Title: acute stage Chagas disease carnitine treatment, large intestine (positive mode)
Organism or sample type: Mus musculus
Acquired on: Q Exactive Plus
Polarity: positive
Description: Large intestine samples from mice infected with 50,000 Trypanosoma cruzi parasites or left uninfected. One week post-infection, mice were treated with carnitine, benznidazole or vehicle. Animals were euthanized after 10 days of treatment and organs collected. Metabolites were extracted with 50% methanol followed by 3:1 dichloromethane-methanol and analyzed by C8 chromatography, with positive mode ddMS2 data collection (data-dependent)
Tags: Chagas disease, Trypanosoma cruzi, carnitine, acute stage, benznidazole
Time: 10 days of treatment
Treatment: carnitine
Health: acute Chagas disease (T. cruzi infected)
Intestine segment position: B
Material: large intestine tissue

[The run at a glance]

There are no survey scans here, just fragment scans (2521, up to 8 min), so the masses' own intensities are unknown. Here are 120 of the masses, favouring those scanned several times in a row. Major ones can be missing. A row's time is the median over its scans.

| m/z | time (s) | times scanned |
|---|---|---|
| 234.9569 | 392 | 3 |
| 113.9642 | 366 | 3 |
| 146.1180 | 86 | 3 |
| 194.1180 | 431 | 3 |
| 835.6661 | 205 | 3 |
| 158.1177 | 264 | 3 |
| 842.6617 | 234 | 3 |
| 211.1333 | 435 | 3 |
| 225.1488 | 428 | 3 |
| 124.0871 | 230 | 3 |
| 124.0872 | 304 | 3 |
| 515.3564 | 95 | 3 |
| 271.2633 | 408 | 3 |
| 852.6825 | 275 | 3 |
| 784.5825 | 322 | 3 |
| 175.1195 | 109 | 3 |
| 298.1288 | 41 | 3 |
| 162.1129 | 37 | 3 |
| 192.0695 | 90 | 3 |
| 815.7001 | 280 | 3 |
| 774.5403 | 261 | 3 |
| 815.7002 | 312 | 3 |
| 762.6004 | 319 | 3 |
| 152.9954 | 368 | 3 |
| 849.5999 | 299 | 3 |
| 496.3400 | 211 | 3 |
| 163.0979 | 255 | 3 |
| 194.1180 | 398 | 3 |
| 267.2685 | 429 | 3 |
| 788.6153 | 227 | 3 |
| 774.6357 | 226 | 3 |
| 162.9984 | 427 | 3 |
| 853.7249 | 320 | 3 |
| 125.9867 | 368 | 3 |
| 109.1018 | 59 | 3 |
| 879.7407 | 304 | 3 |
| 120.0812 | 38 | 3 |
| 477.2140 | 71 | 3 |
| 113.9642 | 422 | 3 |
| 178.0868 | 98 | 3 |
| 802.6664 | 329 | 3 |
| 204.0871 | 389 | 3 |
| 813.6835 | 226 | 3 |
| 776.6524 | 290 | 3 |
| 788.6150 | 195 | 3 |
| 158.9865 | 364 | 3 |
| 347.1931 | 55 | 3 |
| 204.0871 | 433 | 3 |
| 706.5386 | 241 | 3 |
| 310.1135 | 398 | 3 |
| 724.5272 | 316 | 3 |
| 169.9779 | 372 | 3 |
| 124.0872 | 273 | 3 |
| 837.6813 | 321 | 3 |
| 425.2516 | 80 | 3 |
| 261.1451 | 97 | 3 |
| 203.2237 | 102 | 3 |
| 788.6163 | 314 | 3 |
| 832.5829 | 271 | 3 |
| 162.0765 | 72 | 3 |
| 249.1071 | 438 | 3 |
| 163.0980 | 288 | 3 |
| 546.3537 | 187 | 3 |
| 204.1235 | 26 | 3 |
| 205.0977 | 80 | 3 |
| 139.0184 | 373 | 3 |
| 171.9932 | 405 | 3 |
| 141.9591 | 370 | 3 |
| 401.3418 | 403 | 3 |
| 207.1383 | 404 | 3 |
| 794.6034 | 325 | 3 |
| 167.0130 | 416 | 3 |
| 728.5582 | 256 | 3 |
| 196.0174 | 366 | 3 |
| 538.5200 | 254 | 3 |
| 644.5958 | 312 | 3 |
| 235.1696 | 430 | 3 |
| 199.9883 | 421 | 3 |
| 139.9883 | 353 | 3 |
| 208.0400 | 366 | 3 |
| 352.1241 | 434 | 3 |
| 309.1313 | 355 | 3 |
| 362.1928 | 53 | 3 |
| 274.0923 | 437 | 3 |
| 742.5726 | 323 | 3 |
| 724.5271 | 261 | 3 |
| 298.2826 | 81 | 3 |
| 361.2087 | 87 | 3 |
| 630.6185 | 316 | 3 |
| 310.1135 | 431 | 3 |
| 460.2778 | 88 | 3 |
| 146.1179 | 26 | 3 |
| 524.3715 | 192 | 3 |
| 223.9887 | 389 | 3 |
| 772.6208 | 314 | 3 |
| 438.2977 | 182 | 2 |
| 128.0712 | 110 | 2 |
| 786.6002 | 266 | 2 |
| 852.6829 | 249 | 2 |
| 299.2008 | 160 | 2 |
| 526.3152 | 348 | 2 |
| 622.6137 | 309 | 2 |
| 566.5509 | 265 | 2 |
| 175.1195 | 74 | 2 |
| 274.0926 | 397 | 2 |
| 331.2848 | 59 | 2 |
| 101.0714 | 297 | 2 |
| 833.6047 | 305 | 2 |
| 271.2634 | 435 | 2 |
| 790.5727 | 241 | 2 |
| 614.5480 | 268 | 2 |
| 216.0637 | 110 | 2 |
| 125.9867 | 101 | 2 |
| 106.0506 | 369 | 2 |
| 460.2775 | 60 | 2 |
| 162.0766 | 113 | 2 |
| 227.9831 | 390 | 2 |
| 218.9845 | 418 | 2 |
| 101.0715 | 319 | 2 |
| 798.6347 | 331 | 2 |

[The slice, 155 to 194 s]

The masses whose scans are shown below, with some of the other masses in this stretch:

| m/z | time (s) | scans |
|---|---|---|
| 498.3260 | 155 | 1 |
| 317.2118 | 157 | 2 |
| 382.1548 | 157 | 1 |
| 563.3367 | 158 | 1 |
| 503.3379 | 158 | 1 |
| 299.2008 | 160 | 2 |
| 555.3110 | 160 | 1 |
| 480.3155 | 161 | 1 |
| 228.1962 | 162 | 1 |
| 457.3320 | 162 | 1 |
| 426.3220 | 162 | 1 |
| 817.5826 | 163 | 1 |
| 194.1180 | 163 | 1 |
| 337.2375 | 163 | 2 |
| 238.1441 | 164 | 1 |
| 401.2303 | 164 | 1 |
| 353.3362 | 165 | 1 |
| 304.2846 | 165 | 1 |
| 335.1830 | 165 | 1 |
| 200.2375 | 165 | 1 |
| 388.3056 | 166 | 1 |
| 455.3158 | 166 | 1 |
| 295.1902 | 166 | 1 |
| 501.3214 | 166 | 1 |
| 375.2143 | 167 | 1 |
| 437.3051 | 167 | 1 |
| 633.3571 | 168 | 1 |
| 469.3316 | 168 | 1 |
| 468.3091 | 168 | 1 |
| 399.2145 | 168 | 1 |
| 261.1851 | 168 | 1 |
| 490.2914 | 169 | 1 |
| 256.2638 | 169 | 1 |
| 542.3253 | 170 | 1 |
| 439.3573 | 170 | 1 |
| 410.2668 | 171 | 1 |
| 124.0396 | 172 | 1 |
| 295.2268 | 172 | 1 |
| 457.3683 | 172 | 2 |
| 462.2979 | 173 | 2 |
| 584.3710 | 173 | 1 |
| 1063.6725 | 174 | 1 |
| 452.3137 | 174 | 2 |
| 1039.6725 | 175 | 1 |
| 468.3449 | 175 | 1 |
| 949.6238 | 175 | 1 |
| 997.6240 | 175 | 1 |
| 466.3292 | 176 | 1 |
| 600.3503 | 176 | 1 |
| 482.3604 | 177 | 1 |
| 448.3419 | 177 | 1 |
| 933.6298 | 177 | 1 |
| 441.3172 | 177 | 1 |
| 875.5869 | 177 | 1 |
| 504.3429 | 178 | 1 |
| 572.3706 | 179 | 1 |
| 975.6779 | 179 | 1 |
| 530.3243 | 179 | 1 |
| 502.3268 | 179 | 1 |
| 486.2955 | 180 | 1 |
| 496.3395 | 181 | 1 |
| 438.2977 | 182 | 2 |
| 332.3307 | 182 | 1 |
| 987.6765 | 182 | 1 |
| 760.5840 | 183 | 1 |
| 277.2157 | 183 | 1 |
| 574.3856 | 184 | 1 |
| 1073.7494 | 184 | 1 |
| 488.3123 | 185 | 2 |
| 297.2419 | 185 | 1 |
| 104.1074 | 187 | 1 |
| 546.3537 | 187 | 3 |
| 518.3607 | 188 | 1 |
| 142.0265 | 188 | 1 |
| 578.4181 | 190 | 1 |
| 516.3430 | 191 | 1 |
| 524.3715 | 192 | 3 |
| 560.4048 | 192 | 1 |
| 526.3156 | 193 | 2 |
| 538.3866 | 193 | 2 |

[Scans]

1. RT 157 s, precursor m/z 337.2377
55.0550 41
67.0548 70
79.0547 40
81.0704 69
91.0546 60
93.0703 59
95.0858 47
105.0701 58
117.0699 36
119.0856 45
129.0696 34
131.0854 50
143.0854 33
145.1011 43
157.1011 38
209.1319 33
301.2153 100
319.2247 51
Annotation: The ion is C20H33O4+.
Assigned peaks: 301.2153 = C20H29O2+ (2 H2O lost); 157.1011 = C12H13+; 145.1011 = C11H13+; 143.0854 = C11H11+; 131.0854 = C10H11+; 129.0696 = C10H9+; 119.0856 = C9H11+; 117.0699 = C9H9+; 105.0701 = C8H9+; 95.0858 = C7H11+; 93.0703 = C7H9+; 91.0546 = C7H7+; 81.0704 = C6H9+; 79.0547 = C6H7+; 67.0548 = C5H7+; 55.0550 = C4H7+

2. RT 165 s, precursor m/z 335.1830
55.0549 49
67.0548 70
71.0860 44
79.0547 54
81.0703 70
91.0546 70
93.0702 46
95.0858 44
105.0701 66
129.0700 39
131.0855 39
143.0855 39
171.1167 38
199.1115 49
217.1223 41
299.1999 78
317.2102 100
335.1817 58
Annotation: Ion formula probably C17H28NaO5+. This spectrum alone may not be enough to confirm it.
Assigned peaks: 335.1817 = C17H28NaO5+ precursor; 217.1223 = C14H17O2+; 199.1115 = C14H15O+; 171.1167 = C13H15+; 143.0855 = C11H11+; 131.0855 = C10H11+; 129.0700 = C10H9+; 105.0701 = C8H9+; 95.0858 = C7H11+; 93.0702 = C7H9+; 91.0546 = C7H7+; 81.0703 = C6H9+; 79.0547 = C6H7+; 71.0860 = C5H11+; 67.0548 = C5H7+; 55.0549 = C4H7+

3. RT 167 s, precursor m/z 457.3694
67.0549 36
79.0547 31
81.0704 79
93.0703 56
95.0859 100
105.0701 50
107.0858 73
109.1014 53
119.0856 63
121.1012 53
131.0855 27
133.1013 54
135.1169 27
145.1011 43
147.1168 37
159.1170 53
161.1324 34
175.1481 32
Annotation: Fragments with one fitting formula: 161.1324 C12H17+, 159.1170 C12H15+, 147.1168 C11H15+, 145.1011 C11H13+, 135.1169 C10H15+, 133.1013 C10H13+, 131.0855 C10H11+, 121.1012 C9H13+, 119.0856 C9H11+, 109.1014 C8H13+, 107.0858 C8H11+, 105.0701 C8H9+, 95.0859 C7H11+, 93.0703 C7H9+, 81.0704 C6H9+, 79.0547 C6H7+, 67.0549 C5H7+. No formula scored well. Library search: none.

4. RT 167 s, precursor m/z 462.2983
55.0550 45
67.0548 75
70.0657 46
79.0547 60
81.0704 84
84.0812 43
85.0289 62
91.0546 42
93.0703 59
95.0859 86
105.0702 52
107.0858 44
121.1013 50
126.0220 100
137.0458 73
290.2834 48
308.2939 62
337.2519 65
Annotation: The ion is C23H45NO6P+. This ion alone may not settle the call.
Assigned peaks: 337.2519 = C17H38O4P+; 308.2939 = C20H38NO+; 290.2834 = C20H36N+; 121.1013 = C9H13+; 107.0858 = C8H11+; 105.0702 = C8H9+; 95.0859 = C7H11+; 93.0703 = C7H9+; 91.0546 = C7H7+; 85.0289 = C4H5O2+; 84.0812 = C5H10N+; 81.0704 = C6H9+; 79.0547 = C6H7+; 70.0657 = C4H8N+; 67.0548 = C5H7+; 55.0550 = C4H7+

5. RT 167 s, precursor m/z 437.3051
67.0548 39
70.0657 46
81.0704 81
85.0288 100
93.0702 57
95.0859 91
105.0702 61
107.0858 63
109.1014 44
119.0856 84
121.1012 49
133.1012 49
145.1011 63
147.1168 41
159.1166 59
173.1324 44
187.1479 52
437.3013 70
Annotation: Fragments with one fitting formula: 173.1324 C13H17+, 159.1166 C12H15+, 147.1168 C11H15+, 145.1011 C11H13+, 133.1012 C10H13+, 121.1012 C9H13+, 119.0856 C9H11+, 109.1014 C8H13+, 107.0858 C8H11+, 105.0702 C8H9+, 95.0859 C7H11+, 93.0702 C7H9+, 85.0288 C4H5O2+, 81.0704 C6H9+, 70.0657 C4H8N+, 67.0548 C5H7+. Commonly read as 70.0657 (proline immonium), though other structures fit. No formula scored well. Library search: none.

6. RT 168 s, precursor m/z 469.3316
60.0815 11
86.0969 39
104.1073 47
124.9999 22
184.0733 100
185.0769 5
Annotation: Fragments with one fitting formula: 104.1073 C5H14NO+, 86.0969 C5H12N+, 60.0815 C3H10N+. Commonly read as 104.1073 (choline), though other structures fit. No formula scored well. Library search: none.

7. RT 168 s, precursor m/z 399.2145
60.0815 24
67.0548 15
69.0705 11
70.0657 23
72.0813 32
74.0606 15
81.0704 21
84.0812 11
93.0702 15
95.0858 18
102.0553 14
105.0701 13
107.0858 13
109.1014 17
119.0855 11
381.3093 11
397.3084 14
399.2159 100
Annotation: Fragments with one fitting formula: 119.0855 C9H11+, 109.1014 C8H13+, 107.0858 C8H11+, 105.0701 C8H9+, 102.0553 C4H8NO2+, 95.0858 C7H11+, 93.0702 C7H9+, 84.0812 C5H10N+, 81.0704 C6H9+, 74.0606 C3H8NO+, 72.0813 C4H10N+, 70.0657 C4H8N+, 69.0705 C5H9+, 67.0548 C5H7+, 60.0815 C3H10N+. Commonly read as 84.0812 (lysine or pipecolate immonium), 70.0657 (proline immonium), though other structures fit. No formula scored well. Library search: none.

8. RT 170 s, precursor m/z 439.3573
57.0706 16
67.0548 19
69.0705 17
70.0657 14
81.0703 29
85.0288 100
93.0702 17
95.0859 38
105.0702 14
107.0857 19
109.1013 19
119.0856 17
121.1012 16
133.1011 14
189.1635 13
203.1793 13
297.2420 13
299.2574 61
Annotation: Fragments with one fitting formula: 133.1011 C10H13+, 121.1012 C9H13+, 119.0856 C9H11+, 109.1013 C8H13+, 107.0857 C8H11+, 105.0702 C8H9+, 95.0859 C7H11+, 93.0702 C7H9+, 85.0288 C4H5O2+, 81.0703 C6H9+, 70.0657 C4H8N+, 69.0705 C5H9+, 67.0548 C5H7+, 57.0706 C4H9+. No formula scored well. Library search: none.

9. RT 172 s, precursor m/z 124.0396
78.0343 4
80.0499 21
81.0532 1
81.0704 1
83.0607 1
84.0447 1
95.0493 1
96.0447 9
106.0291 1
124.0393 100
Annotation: Likely nicotinic acid, O=C(O)c1cccnc1 (C6H5NO2, [M+H]+). Class: Pyridines and derivatives.
Structure candidates for C6H5NO2 [M+H]+, most likely first: nicotinic acid, O=C(O)c1cccnc1: 0.73; Isonicotinic acid, O=C(O)c1ccncc1: 0.07; 1,4-dihydrofuro[3,4-b]pyrrol-6-one, O=C1OCc2cc[nH]c21: 0.03; something else: 0.17
Assigned peaks: 124.0393 = C6H6NO2+ precursor; 106.0291 = C6H4NO+ (H2O lost); 96.0447 = C5H6NO+ (CO lost); 80.0499 = C5H6N+ (CO2 lost); 78.0343 = C5H4N+ (CH2O2 lost)

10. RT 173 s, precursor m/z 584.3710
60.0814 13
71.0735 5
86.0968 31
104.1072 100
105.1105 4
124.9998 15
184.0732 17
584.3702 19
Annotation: Ion formula probably C31H55NO7P+.
Assigned peaks: 584.3702 = C31H55NO7P+ precursor; 184.0732 = C5H15NO4P+; 124.9998 = C2H6O4P+; 104.1072 = C5H14NO+; 86.0968 = C5H12N+; 60.0814 = C3H10N+

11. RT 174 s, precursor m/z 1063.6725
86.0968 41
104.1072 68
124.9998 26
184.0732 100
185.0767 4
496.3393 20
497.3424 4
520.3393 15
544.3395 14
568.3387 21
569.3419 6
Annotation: Ion formula probably C54H101N2O14P2+.
Assigned peaks: 184.0732 = C5H15NO4P+; 124.9998 = C2H6O4P+; 104.1072 = C5H14NO+; 86.0968 = C5H12N+

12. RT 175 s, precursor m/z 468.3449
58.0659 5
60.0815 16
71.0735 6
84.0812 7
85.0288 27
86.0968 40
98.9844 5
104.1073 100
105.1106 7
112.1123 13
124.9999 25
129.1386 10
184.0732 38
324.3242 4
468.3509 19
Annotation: A weak lead: LPC O-15:0, C23H50NO6P, [M+H]+.
Assigned peaks: 468.3509 = C23H51NO6P+ precursor; 184.0732 = C5H15NO4P+; 124.9999 = C2H6O4P+; 112.1123 = C7H14N+; 104.1073 = C5H14NO+; 98.9844 = H4O4P+; 86.0968 = C5H12N+; 85.0288 = C4H5O2+; 84.0812 = C5H10N+; 60.0815 = C3H10N+; 58.0659 = C3H8N+

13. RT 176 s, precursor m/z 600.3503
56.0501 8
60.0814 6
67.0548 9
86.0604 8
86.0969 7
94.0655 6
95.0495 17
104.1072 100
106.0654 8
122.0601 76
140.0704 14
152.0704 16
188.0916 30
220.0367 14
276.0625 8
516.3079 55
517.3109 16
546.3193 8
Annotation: Fragments with one fitting formula: 106.0654 C7H8N+, 104.1072 C5H14NO+, 95.0495 C6H7O+, 94.0655 C6H8N+, 86.0969 C5H12N+, 86.0604 C4H8NO+, 67.0548 C5H7+, 60.0814 C3H10N+, 56.0501 C3H6N+. Commonly read as 104.1072 (choline), though other structures fit. No formula scored well. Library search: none.

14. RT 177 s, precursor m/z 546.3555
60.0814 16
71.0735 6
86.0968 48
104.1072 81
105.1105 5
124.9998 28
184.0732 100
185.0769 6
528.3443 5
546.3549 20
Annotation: Fragments are those of a lysophosphatidylcholine. Mass fits LPC 20:3, C28H52NO7P, as [M+H]+.
Assigned peaks: 546.3549 = C28H53NO7P+ precursor; 528.3443 = C28H51NO6P+ (H2O lost); 184.0732 = C5H15NO4P+; 124.9998 = C2H6O4P+; 104.1072 = C5H14NO+; 86.0968 = C5H12N+; 60.0814 = C3H10N+

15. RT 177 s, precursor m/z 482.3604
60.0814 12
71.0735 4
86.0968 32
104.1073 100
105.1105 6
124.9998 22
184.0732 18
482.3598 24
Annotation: [M+H]+ of LPC O-16:0, C24H52NO6P; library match, given at the level the spectrum supports.
Assigned peaks: 482.3598 = C24H53NO6P+ precursor; 184.0732 = C5H15NO4P+; 124.9998 = C2H6O4P+; 104.1073 = C5H14NO+; 86.0968 = C5H12N+; 60.0814 = C3H10N+

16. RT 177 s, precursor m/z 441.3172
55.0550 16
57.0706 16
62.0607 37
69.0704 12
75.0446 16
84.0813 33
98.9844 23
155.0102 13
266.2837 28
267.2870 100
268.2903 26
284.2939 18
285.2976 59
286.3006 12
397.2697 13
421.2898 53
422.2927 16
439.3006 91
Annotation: Fragments with one fitting formula: 84.0813 C5H10N+, 75.0446 C3H7O2+, 69.0704 C5H9+, 62.0607 C2H8NO+, 57.0706 C4H9+, 55.0550 C4H7+. Commonly read as 84.0813 (lysine or pipecolate immonium), though other structures fit. No formula scored well. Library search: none.

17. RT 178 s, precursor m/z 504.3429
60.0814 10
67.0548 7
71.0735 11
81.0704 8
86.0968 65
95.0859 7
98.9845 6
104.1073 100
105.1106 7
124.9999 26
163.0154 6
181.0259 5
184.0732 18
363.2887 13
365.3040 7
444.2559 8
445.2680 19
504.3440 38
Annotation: Comes out with scan 15, and together they fit one molecule, C24H52NO6P, as [M+H]+ there and [M+Na]+ here. From this scan alone: Ion formula probably C26H51NO6P+. This ion alone may not settle the call.
Assigned peaks: 504.3440 = C26H51NO6P+ precursor; 365.3040 = C23H41O3+; 363.2887 = C23H39O3+; 184.0732 = C5H15NO4P+; 181.0259 = C5H10O5P+; 163.0154 = C5H8O4P+; 124.9999 = C2H6O4P+; 104.1073 = C5H14NO+; 98.9845 = H4O4P+; 95.0859 = C7H11+; 86.0968 = C5H12N+; 81.0704 = C6H9+; 67.0548 = C5H7+; 60.0814 = C3H10N+

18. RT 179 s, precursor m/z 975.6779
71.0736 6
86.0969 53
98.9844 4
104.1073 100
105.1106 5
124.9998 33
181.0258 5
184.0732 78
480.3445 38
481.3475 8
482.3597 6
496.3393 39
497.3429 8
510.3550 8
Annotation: Fragments with one fitting formula: 104.1073 C5H14NO+, 86.0969 C5H12N+. Commonly read as 104.1073 (choline), though other structures fit. No formula scored well. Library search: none.

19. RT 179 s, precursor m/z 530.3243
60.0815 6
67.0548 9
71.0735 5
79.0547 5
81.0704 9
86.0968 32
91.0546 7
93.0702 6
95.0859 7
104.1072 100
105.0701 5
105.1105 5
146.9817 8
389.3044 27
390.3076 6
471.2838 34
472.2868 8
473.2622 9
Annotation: A weak lead: LPE 22:4, C27H48NO7P, [M+H]+.
Assigned peaks: 389.3044 = C25H41O3+; 105.0701 = C8H9+; 104.1072 = C5H14NO+; 95.0859 = C7H11+; 93.0702 = C7H9+; 91.0546 = C7H7+; 86.0968 = C5H12N+; 81.0704 = C6H9+; 79.0547 = C6H7+; 67.0548 = C5H7+; 60.0815 = C3H10N+

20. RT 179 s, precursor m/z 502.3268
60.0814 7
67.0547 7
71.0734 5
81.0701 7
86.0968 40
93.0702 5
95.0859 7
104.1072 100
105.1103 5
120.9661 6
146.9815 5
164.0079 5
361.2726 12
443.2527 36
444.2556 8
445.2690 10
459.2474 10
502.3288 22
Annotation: C24H50NNaO6P+; most likely C24H50NO6P as [M+Na]+. No structure assigned.
Assigned peaks: 502.3288 = C24H50NNaO6P+ precursor; 445.2690 = C21H43NaO6P+ (C3H7N lost); 443.2527 = C21H41NaO6P+ (C3H9N lost); 164.0079 = C2H8NNaO4P+; 146.9815 = C2H5NaO4P+; 104.1072 = C5H14NO+; 95.0859 = C7H11+; 93.0702 = C7H9+; 86.0968 = C5H12N+; 81.0701 = C6H9+; 67.0547 = C5H7+; 60.0814 = C3H10N+

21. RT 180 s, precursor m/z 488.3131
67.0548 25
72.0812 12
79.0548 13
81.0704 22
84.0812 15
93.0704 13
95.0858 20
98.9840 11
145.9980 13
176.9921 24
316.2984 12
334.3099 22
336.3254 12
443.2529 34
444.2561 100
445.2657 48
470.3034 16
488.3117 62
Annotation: Ion formula probably C23H48NNaO6P+. This ion alone may not settle the call.
Assigned peaks: 488.3117 = C23H48NNaO6P+ precursor; 470.3034 = C23H46NNaO5P+ (H2O lost); 443.2529 = C21H41NaO6P+ (C2H7N lost); 316.2984 = C20H39NNa+; 176.9921 = C3H7NaO5P+; 145.9980 = C2H6NNaO3P+; 95.0858 = C7H11+; 93.0704 = C7H9+; 84.0812 = C5H10N+; 81.0704 = C6H9+; 79.0548 = C6H7+; 72.0812 = C4H10N+; 67.0548 = C5H7+

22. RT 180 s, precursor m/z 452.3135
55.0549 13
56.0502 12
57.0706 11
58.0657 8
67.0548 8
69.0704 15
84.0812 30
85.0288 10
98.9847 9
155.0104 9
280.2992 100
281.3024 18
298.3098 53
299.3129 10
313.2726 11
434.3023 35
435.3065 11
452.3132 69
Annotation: [M+H]+ of LPE O-17:1, C22H46NO6P.
Assigned peaks: 452.3132 = C22H47NO6P+ precursor; 434.3023 = C22H45NO5P+ (H2O lost); 298.3098 = C19H40NO+; 280.2992 = C19H38N+; 155.0104 = C3H8O5P+; 98.9847 = H4O4P+; 85.0288 = C4H5O2+; 84.0812 = C5H10N+; 69.0704 = C5H9+; 67.0548 = C5H7+; 58.0657 = C3H8N+; 57.0706 = C4H9+; 56.0502 = C3H6N+; 55.0549 = C4H7+

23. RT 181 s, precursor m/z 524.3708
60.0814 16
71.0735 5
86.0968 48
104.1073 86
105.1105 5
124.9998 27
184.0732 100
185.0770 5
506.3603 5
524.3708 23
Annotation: Fragments are those of a lysophosphatidylcholine. Mass fits LPC 18:0, C26H54NO7P, as [M+H]+.
Assigned peaks: 524.3708 = C26H55NO7P+ precursor; 506.3603 = C26H53NO6P+ (H2O lost); 184.0732 = C5H15NO4P+; 124.9998 = C2H6O4P+; 104.1073 = C5H14NO+; 86.0968 = C5H12N+; 60.0814 = C3H10N+

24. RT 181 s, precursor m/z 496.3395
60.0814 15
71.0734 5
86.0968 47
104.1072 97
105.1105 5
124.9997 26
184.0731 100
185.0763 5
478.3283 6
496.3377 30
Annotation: LPC 16:0, C24H50NO7P, [M+H]+; lysophosphatidylcholine by its class-specific fragments.
Assigned peaks: 496.3377 = C24H51NO7P+ precursor; 478.3283 = C24H49NO6P+ (H2O lost); 184.0731 = C5H15NO4P+; 124.9997 = C2H6O4P+; 104.1072 = C5H14NO+; 86.0968 = C5H12N+; 60.0814 = C3H10N+

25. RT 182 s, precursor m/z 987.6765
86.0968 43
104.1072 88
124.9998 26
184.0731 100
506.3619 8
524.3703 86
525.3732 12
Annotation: Fragments with one fitting formula: 104.1072 C5H14NO+, 86.0968 C5H12N+. Commonly read as 104.1072 (choline), though other structures fit. No formula scored well. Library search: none.

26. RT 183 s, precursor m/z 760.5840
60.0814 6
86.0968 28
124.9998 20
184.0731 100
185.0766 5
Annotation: Level 3: PC 34:1 | C42H82NO8P | [M+H]+.
Assigned peaks: 184.0731 = C5H15NO4P+; 124.9998 = C2H6O4P+; 86.0968 = C5H12N+; 60.0814 = C3H10N+

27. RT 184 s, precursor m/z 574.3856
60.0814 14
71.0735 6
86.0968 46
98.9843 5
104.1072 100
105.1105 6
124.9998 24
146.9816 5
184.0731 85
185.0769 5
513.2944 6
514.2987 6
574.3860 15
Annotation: Probably PC O-20:0, C28H58NO7P, as [M+Na]+. This ion alone may not settle the call.
Assigned peaks: 574.3860 = C28H58NNaO7P+ precursor; 146.9816 = C2H5NaO4P+; 104.1072 = C5H14NO+; 86.0968 = C5H12N+; 60.0814 = C3H10N+

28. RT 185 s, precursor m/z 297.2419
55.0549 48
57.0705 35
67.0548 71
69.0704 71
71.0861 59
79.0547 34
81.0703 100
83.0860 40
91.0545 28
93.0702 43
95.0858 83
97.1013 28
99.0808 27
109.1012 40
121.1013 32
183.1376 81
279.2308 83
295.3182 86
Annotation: Precursor loses H2O to 279.2308. Fragments with one fitting formula: 121.1013 C9H13+, 109.1012 C8H13+, 99.0808 C6H11O+, 97.1013 C7H13+, 95.0858 C7H11+, 93.0702 C7H9+, 91.0545 C7H7+, 83.0860 C6H11+, 81.0703 C6H9+, 79.0547 C6H7+, 71.0861 C5H11+, 69.0704 C5H9+, 67.0548 C5H7+, 57.0705 C4H9+, 55.0549 C4H7+. Commonly read as 91.0545 (benzyl or tropylium), though other structures fit. No formula scored well. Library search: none.

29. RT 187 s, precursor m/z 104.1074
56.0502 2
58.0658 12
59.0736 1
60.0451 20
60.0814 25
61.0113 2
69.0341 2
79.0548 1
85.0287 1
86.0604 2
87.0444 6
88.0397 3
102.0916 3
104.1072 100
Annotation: Ion formula probably C5H14NO+. Possibly formed in the source.
Assigned peaks: 104.1072 = C5H14NO+ precursor; 60.0814 = C3H10N+ (C2H4O lost); 60.0451 = C2H6NO+ (C3H8 lost); 58.0658 = C3H8N+ (C2H6O lost); 56.0502 = C3H6N+

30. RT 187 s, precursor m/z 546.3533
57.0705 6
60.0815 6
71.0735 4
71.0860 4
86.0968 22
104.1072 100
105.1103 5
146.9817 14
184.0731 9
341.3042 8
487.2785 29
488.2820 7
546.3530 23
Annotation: Elutes with scan 23, and together they fit one molecule, C26H54NO7P, as [M+H]+ there and [M+Na]+ here. So this ion is probably C26H54NNaO7P+.
Assigned peaks: 546.3530 = C26H54NNaO7P+ precursor; 487.2785 = C23H45NaO7P+ (C3H9N lost); 341.3042 = C21H41O3+; 146.9817 = C2H5NaO4P+; 104.1072 = C5H14NO+; 86.0968 = C5H12N+; 71.0860 = C5H11+; 60.0815 = C3H10N+; 57.0705 = C4H9+

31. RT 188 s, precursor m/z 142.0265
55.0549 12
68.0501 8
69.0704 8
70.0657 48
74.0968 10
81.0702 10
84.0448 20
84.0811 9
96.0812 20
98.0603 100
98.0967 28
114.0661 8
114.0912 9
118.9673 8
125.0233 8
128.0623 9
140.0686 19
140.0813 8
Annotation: No formula scored well. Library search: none.

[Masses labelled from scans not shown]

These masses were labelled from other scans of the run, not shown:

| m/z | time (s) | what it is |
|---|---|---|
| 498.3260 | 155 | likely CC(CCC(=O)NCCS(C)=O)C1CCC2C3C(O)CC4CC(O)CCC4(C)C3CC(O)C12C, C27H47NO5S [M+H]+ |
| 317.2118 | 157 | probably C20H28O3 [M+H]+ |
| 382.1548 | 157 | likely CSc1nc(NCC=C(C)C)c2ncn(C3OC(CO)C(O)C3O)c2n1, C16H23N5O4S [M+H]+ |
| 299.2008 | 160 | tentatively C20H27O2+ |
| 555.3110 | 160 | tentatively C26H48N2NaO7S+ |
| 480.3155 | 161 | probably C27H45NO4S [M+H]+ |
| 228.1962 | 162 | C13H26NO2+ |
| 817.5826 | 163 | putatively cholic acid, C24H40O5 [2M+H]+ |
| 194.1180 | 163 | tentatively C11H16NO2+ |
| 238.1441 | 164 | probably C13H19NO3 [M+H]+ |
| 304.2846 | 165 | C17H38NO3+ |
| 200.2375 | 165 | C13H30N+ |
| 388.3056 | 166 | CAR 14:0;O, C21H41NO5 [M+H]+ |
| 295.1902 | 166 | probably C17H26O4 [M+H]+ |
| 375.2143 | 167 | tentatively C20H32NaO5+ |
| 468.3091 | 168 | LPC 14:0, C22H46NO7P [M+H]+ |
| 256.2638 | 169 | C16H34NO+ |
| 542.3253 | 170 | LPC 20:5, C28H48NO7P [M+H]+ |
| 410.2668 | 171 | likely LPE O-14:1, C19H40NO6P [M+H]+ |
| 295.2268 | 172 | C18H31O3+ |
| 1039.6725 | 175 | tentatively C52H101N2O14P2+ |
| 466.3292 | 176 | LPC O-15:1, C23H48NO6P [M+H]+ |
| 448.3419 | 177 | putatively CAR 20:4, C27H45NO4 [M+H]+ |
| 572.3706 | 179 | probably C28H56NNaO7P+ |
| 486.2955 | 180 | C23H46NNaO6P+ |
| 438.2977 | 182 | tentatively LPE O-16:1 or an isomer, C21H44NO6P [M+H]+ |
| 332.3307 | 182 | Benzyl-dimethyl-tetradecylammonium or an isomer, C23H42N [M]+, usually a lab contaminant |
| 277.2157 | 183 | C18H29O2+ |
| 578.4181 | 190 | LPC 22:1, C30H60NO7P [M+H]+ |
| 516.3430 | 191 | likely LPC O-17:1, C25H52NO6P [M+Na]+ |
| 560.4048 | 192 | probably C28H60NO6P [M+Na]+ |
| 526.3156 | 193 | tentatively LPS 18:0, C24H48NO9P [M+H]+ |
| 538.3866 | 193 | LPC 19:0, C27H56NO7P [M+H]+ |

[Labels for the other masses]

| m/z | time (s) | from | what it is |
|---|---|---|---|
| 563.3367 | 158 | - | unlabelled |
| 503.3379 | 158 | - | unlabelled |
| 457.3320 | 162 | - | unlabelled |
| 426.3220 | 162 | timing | probably [M+NH4]+ of the molecule that gives 817.5826 (putatively cholic acid) |
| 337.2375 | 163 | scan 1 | C20H33O4+ |
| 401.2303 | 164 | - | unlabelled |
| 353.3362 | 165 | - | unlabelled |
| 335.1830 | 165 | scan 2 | tentatively C17H28NaO5+ |
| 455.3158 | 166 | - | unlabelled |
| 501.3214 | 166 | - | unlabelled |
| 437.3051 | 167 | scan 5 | unlabelled |
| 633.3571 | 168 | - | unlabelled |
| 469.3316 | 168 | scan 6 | unlabelled |
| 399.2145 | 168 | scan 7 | unlabelled |
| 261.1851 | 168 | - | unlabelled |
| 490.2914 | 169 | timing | probably [M+Na]+ of the molecule that gives 468.3091 (LPC 14:0) |
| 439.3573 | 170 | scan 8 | unlabelled |
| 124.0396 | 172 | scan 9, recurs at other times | likely nicotinic acid, C6H5NO2 [M+H]+ (perhaps background, or a peak's tail) |
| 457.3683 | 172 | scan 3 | unlabelled |
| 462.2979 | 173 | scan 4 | probably C23H45NO6P+ |
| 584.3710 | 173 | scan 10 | tentatively C31H55NO7P+ |
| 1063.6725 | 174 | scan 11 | tentatively C54H101N2O14P2+ |
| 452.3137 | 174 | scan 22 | LPE O-17:1, C22H46NO6P [M+H]+ |
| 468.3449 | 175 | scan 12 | tentatively LPC O-15:0, C23H50NO6P [M+H]+ |
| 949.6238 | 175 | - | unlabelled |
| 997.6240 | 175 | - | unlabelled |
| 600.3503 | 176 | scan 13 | unlabelled |
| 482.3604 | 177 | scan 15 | putatively LPC O-16:0, C24H52NO6P [M+H]+ |
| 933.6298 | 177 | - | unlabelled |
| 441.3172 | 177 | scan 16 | unlabelled |
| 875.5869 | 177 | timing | probably [2M+H]+ of the molecule that gives 438.2977 (tentatively LPE O-16:1 or an isomer) |
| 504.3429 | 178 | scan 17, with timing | tentatively C26H51NO6P+, though it may just be [M+Na]+ of the molecule that gives 482.3604 (putatively LPC O-16:0) |
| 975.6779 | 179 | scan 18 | unlabelled |
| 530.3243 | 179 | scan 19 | tentatively LPE 22:4, C27H48NO7P [M+H]+ |
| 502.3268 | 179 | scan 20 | probably C24H50NO6P [M+Na]+ |
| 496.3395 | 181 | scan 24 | LPC 16:0, C24H50NO7P [M+H]+ |
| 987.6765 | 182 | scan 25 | unlabelled |
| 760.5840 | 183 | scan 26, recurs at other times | PC 34:1, C42H82NO8P [M+H]+ (perhaps background, or a peak's tail) |
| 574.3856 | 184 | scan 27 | likely PC O-20:0, C28H58NO7P [M+Na]+ |
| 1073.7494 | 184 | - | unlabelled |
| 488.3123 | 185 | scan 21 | tentatively C23H48NNaO6P+ |
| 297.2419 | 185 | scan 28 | unlabelled |
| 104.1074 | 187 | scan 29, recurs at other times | tentatively C5H14NO+ (perhaps background, or a peak's tail) |
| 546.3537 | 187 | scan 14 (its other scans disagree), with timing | LPC 20:3, C28H52NO7P [M+H]+, though it may just be [M+Na]+ of the molecule that gives 524.3715 (LPC 18:0) |
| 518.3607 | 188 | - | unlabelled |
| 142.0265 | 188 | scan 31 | unlabelled |
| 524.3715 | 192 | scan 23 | LPC 18:0, C26H54NO7P [M+H]+ |

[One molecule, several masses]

- At 163 s, 2 masses probably come from one molecule, putatively cholic acid (C24H40O5): 817.5826 [2M+H]+ and 426.3220 [M+NH4]+.
- At 168 s, 2 masses probably come from one molecule, LPC 14:0 (C22H46NO7P): 468.3091 [M+H]+ and 490.2914 [M+Na]+.
- At 182 s, 2 masses probably come from one molecule, tentatively LPE O-16:1 or an isomer (C21H44NO6P): 438.2977 [M+H]+ and 875.5869 [2M+H]+.